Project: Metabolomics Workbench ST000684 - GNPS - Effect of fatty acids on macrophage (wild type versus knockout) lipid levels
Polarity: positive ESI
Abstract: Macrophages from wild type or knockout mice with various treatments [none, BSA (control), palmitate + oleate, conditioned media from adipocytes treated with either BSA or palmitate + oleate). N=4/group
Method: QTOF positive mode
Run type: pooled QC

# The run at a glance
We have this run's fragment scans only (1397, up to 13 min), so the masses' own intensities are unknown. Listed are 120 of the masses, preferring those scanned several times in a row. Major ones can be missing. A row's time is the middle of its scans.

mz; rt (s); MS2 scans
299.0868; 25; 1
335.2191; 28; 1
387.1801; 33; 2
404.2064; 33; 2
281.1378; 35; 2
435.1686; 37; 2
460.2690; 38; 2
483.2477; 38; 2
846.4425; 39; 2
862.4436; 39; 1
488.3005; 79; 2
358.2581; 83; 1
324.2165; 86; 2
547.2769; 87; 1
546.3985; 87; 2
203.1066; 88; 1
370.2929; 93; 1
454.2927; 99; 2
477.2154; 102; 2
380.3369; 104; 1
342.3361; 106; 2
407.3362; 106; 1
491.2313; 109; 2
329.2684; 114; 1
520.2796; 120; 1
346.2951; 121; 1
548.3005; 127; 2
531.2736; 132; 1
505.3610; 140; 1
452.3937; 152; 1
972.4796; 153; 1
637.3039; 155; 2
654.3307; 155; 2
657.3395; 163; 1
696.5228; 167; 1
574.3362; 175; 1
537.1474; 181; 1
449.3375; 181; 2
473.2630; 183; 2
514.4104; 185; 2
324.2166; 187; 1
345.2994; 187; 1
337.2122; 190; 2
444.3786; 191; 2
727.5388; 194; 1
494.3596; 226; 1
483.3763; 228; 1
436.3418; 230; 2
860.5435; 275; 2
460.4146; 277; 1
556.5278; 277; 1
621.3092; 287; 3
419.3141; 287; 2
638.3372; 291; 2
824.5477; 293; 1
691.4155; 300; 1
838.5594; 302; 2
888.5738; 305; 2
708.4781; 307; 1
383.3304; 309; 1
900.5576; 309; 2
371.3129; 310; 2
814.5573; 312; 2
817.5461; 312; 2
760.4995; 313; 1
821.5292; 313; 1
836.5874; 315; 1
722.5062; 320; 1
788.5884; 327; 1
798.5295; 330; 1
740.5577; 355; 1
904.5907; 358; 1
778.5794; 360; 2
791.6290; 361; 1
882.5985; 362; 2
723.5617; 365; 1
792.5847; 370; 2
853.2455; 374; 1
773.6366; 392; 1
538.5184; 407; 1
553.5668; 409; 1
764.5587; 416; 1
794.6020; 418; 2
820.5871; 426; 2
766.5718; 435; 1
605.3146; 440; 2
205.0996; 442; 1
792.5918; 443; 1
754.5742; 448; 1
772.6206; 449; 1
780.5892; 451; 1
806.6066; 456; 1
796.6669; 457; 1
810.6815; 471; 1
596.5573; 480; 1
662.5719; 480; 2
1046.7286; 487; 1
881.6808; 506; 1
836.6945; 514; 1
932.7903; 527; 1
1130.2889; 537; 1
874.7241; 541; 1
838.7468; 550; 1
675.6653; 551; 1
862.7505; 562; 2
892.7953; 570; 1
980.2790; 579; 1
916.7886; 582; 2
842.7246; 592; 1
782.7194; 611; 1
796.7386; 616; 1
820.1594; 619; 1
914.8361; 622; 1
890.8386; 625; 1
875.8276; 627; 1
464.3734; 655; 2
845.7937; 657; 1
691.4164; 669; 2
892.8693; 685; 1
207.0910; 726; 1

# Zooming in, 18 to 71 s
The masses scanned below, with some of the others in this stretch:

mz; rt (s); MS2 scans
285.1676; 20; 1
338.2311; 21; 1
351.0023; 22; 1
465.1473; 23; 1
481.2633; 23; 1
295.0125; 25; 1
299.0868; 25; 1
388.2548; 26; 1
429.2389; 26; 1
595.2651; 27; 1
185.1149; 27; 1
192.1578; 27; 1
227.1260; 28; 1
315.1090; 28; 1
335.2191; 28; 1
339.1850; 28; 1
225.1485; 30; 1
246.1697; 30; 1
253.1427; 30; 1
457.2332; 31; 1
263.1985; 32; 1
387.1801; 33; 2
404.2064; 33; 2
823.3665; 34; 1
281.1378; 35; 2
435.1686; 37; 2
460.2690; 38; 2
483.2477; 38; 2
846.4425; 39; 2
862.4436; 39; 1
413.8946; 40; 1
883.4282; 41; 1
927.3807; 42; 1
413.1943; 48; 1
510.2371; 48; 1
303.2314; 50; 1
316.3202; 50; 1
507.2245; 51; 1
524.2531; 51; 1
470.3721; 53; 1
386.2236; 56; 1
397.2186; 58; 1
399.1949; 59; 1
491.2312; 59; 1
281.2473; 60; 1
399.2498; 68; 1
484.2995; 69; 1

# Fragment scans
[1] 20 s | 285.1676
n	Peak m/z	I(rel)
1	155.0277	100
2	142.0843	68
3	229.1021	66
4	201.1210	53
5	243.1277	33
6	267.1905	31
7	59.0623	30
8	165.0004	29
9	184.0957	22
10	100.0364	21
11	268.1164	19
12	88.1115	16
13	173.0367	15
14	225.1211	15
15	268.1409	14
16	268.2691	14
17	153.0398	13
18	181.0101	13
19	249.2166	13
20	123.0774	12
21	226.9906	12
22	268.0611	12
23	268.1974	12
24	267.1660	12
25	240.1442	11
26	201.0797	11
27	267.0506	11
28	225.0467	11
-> Mass differences fit NH3 to 268.1409. By mass alone: 88.1115 C5H14N+.

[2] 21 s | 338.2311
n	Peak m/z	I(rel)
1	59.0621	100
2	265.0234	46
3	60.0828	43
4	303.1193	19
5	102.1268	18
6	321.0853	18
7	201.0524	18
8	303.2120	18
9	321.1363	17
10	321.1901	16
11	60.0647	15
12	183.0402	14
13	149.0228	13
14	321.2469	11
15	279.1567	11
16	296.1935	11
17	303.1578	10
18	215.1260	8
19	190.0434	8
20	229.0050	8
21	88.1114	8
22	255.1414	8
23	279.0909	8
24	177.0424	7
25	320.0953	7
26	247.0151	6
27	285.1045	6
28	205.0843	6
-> Mass differences fit C3H9N to 279.1567. By mass alone: 102.1268 C6H16N+, 88.1114 C5H14N+.

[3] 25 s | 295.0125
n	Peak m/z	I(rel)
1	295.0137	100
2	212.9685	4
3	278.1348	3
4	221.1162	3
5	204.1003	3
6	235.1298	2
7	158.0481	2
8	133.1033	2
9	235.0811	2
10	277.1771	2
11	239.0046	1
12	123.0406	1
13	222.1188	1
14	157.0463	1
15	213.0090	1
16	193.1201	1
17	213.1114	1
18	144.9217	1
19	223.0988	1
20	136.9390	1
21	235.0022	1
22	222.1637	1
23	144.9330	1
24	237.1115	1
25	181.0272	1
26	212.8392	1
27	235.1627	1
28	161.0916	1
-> Unknown.

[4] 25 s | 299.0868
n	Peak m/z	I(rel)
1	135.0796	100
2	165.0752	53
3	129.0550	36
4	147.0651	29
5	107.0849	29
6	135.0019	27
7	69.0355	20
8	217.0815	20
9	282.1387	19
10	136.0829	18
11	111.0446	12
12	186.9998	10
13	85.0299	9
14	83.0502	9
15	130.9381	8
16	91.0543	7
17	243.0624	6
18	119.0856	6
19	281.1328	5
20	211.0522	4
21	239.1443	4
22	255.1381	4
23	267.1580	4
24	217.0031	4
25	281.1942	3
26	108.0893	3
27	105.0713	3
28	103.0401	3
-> Ranked ion formulas (unconfirmed): C12H15N2O7+, score 0.66. If right, neutral C12H14N2O7, [M+H]+. Under C12H15N2O7+: fragment formulas: 217.0815 C8H13N2O5+, 147.0651 C6H11O4+, 135.0796 C9H11O+, 129.0550 C6H9O3+, 119.0856 C9H11+, 111.0446 C6H7O2+, 107.0849 C8H11+, 91.0543 C7H7+.

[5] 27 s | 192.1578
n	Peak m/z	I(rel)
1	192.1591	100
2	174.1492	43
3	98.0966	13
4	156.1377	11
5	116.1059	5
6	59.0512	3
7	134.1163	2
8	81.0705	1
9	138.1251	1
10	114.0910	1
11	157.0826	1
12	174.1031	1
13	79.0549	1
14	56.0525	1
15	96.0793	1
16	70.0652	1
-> Neutral formula C9H21NO3 ([M+H]+); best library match Triisopropanolamine, SMILES CC(O)CN(CC(C)O)CC(C)O.
Fragment ions: 81.0705 = C6H9+ | 98.0966 = C6H12N+ | 114.0910 = C6H12NO+ | 116.1059 = C6H14NO+ | 156.1377 = C9H18NO+ | 174.1492 = C9H20NO2+ | 192.1591 = precursor

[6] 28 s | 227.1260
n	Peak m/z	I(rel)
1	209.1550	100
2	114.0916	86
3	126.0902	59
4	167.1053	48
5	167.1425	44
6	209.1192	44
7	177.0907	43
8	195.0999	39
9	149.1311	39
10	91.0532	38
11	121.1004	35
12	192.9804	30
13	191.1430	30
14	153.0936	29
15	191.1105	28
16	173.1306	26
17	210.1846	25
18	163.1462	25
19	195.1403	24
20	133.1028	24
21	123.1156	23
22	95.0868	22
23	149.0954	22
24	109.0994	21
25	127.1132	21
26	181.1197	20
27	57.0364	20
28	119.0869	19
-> Mass differences fit CH4O to 195.0999, CH2O2 to 181.1197, C2H4O2 to 167.1053. By mass alone: 121.1004 C9H13+.

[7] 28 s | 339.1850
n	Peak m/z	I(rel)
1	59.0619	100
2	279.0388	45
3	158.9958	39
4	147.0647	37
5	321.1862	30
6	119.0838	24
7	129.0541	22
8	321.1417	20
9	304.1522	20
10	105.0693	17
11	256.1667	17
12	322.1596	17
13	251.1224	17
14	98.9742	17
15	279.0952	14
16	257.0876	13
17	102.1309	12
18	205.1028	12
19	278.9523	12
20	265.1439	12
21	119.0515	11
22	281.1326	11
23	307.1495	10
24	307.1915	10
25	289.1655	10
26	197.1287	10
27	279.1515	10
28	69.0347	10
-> Mass differences fit NH3 to 322.1596. By mass alone: 105.0693 C8H9+.

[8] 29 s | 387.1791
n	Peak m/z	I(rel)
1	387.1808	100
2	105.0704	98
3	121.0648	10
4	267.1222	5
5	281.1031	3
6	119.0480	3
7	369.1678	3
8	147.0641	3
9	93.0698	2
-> Ion formula C22H27O6+; adduct and structure open.
Fragment ions: 105.0704 = C8H9+ | 121.0648 = C8H9O+ | 267.1222 = C14H19O5+ | 387.1808 = precursor

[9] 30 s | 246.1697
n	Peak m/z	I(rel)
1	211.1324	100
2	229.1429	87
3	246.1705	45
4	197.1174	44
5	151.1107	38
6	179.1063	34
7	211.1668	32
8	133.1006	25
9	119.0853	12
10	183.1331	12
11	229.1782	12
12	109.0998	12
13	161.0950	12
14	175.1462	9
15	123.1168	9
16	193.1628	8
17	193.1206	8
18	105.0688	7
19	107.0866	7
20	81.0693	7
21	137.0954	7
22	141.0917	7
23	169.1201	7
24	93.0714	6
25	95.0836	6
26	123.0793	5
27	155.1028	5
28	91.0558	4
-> Ion formula C12H24NO4+; adduct and structure open.
Fragment ions: 81.0693 = C6H9+ | 105.0688 = C8H9+ | 109.0998 = C8H13+ | 119.0853 = C9H11+ | 123.0793 = C8H11O+ | 123.1168 = C9H15+ | 133.1006 = C10H13+ | 137.0954 = C9H13O+ | 141.0917 = C8H13O2+ | 151.1107 = C10H15O+ | 161.0950 = C11H13O+ | 179.1063 = C11H15O2+ | 193.1206 = C12H17O2+ | 197.1174 = C11H17O3+ | 211.1324 = C12H19O3+ | 229.1429 = C12H21O4+ | 246.1705 = precursor

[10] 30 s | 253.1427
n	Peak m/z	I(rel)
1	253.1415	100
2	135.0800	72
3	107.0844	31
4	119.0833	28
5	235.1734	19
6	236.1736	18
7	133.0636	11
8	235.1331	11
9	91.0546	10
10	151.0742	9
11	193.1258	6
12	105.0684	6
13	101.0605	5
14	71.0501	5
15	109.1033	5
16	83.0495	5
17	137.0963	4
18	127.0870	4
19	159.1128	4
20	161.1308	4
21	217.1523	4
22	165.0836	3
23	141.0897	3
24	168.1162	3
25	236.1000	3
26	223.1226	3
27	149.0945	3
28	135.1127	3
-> C14H21O4+; most likely C14H20O4 as [M+H]+. No structure assigned. Class: Benzene and substituted derivatives.
Fragment ions: 83.0495 = C5H7O+ | 91.0546 = C7H7+ | 101.0605 = C5H9O2+ | 107.0844 = C8H11+ | 133.0636 = C9H9O+ | 135.0800 = C9H11O+ | 137.0963 = C9H13O+ | 141.0897 = C8H13O2+ | 151.0742 = C9H11O2+ | 235.1331 = C14H19O3+ | 253.1415 = precursor
Chance of each structure for C14H20O4 [M+H]+: 0.40 Cc1ccc(C2OCC(CO)(CO)CO2)cc1C | 0.60 other

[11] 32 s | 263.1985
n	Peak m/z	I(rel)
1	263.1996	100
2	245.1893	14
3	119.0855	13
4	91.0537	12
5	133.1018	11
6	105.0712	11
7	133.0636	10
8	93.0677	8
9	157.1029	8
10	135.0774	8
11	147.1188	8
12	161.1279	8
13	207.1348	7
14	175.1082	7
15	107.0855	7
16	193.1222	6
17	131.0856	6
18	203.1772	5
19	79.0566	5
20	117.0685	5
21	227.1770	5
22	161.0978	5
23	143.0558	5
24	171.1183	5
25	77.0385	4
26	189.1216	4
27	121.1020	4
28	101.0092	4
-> Tentative composition C17H27O2+. A better scan would help confirm this.

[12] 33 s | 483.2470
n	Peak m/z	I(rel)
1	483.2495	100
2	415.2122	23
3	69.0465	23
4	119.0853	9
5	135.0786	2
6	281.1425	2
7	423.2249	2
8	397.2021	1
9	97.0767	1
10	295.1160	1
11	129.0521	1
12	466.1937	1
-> By mass alone: 119.0853 C9H11+, 97.0767 C5H9N2+.

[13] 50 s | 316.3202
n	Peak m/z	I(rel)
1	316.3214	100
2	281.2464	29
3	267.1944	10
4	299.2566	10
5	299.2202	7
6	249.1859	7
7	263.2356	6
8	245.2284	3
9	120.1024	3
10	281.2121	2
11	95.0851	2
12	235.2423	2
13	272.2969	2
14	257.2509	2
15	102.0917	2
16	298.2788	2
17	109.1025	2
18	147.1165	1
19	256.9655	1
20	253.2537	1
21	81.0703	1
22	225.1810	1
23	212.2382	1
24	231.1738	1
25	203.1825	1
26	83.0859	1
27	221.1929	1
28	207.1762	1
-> By mass alone: 120.1024 C5H14NO2+, 102.0917 C5H12NO+, 95.0851 C7H11+.

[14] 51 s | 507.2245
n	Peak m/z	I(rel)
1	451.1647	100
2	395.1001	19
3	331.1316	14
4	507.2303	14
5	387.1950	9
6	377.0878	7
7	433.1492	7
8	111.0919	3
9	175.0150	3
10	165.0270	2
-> C25H28FN8O3+ fits the precursor's mass; [M+H]+ of C25H27FN8O3. Structure not assigned.
Fragment ions: 377.0878 = C17H10FN8O2+ | 395.1001 = C17H12FN8O3+ | 433.1492 = C21H18FN8O2+ | 451.1647 = C21H20FN8O3+ | 507.2303 = precursor

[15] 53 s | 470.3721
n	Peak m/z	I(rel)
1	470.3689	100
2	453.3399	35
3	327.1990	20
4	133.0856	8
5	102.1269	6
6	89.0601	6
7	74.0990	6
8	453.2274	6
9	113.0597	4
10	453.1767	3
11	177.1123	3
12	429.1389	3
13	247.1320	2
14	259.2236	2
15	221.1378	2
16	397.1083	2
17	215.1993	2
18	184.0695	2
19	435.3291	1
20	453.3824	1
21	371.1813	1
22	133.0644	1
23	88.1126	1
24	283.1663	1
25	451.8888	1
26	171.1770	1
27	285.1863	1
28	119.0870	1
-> C23H52NO8+; most likely C23H48O8 as [M+NH4]+. No structure assigned. Class: Organooxygen compounds.
Fragment ions: 89.0601 = C4H9O2+ | 113.0597 = C6H9O2+ | 133.0856 = C6H13O3+ | 177.1123 = C8H17O4+ | 215.1993 = C13H27O2+ | 221.1378 = C10H21O5+ | 327.1990 = C14H31O8+ | 435.3291 = C23H47O7+ | 453.3399 = C23H49O8+ | 470.3689 = precursor
Chance of each structure for C23H48O8 [M+NH4]+: 0.45 CCCCCCCCCOCCOCCOCCOCCOCCOCCOCCO | 0.55 other

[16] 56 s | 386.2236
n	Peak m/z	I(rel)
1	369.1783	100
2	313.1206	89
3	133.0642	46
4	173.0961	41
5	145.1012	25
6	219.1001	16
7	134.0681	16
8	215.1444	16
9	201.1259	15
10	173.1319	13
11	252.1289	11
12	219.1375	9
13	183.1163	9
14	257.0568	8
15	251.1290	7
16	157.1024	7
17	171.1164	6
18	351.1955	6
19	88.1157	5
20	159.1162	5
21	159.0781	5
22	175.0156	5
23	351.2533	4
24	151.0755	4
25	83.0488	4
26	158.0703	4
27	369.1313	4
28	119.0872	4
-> By mass alone: 173.1319 C13H17+, 171.1164 C13H15+, 159.1162 C12H15+, 145.1012 C11H13+.

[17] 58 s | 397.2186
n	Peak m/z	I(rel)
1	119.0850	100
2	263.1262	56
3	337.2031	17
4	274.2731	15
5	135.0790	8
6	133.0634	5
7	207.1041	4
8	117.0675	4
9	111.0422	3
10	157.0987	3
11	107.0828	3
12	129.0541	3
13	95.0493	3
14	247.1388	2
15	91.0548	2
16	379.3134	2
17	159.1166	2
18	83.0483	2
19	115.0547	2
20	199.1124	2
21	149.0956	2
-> Ranked ion formulas (unconfirmed): C19H34NaO7+, score 0.10. By mass alone: 119.0850 C9H11+.

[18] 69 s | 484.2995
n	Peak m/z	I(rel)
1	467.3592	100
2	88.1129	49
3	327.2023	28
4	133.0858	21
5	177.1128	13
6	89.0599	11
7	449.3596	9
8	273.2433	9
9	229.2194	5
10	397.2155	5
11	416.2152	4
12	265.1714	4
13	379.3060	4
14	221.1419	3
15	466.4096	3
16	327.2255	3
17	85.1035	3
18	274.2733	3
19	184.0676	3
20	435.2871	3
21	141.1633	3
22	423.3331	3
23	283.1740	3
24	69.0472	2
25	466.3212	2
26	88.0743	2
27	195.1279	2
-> By mass alone: 89.0599 C4H9O2+, 88.1129 C5H14N+.

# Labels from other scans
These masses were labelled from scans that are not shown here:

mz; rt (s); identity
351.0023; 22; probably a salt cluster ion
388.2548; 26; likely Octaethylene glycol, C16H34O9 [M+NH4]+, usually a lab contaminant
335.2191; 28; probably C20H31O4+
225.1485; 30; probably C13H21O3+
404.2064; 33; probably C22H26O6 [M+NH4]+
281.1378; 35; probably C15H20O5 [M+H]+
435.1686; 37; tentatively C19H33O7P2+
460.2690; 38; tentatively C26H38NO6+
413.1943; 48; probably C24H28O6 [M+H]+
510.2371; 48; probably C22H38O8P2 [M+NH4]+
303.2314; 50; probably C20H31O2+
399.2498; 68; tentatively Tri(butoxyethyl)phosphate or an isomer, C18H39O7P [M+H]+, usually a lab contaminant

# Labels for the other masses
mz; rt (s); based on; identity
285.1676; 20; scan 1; unknown
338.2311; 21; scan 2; unknown
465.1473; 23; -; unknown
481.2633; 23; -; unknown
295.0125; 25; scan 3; unknown
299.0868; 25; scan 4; unknown
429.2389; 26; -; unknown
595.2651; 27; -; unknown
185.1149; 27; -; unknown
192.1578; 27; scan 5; putatively Triisopropanolamine, C9H21NO3 [M+H]+, usually a lab contaminant
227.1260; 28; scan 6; unknown
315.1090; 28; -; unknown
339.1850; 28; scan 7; unknown
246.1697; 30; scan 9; C12H24NO4+
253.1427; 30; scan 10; probably C14H20O4 [M+H]+
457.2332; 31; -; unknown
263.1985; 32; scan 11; tentatively C17H27O2+
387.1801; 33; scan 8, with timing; probably [M+H]+ of the molecule that gives 404.2064 (C22H26O6)
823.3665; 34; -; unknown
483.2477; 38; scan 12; unknown
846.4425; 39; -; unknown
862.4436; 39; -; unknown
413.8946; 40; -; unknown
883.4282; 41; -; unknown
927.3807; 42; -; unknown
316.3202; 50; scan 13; unknown
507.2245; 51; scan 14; probably C25H27FN8O3 [M+H]+
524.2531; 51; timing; probably [M+NH4]+ of the molecule that gives 507.2245 (C25H27FN8O3)
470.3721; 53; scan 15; probably C23H48O8 [M+NH4]+
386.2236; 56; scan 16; unknown
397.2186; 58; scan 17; unknown
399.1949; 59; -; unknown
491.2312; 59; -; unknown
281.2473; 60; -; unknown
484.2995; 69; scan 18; unknown

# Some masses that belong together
- At 33 s, 2 masses probably come from one molecule, C22H26O6: 404.2064 [M+NH4]+ and 387.1801 [M+H]+.
- At 51 s, 2 masses probably come from one molecule, C25H27FN8O3: 507.2245 [M+H]+ and 524.2531 [M+NH4]+.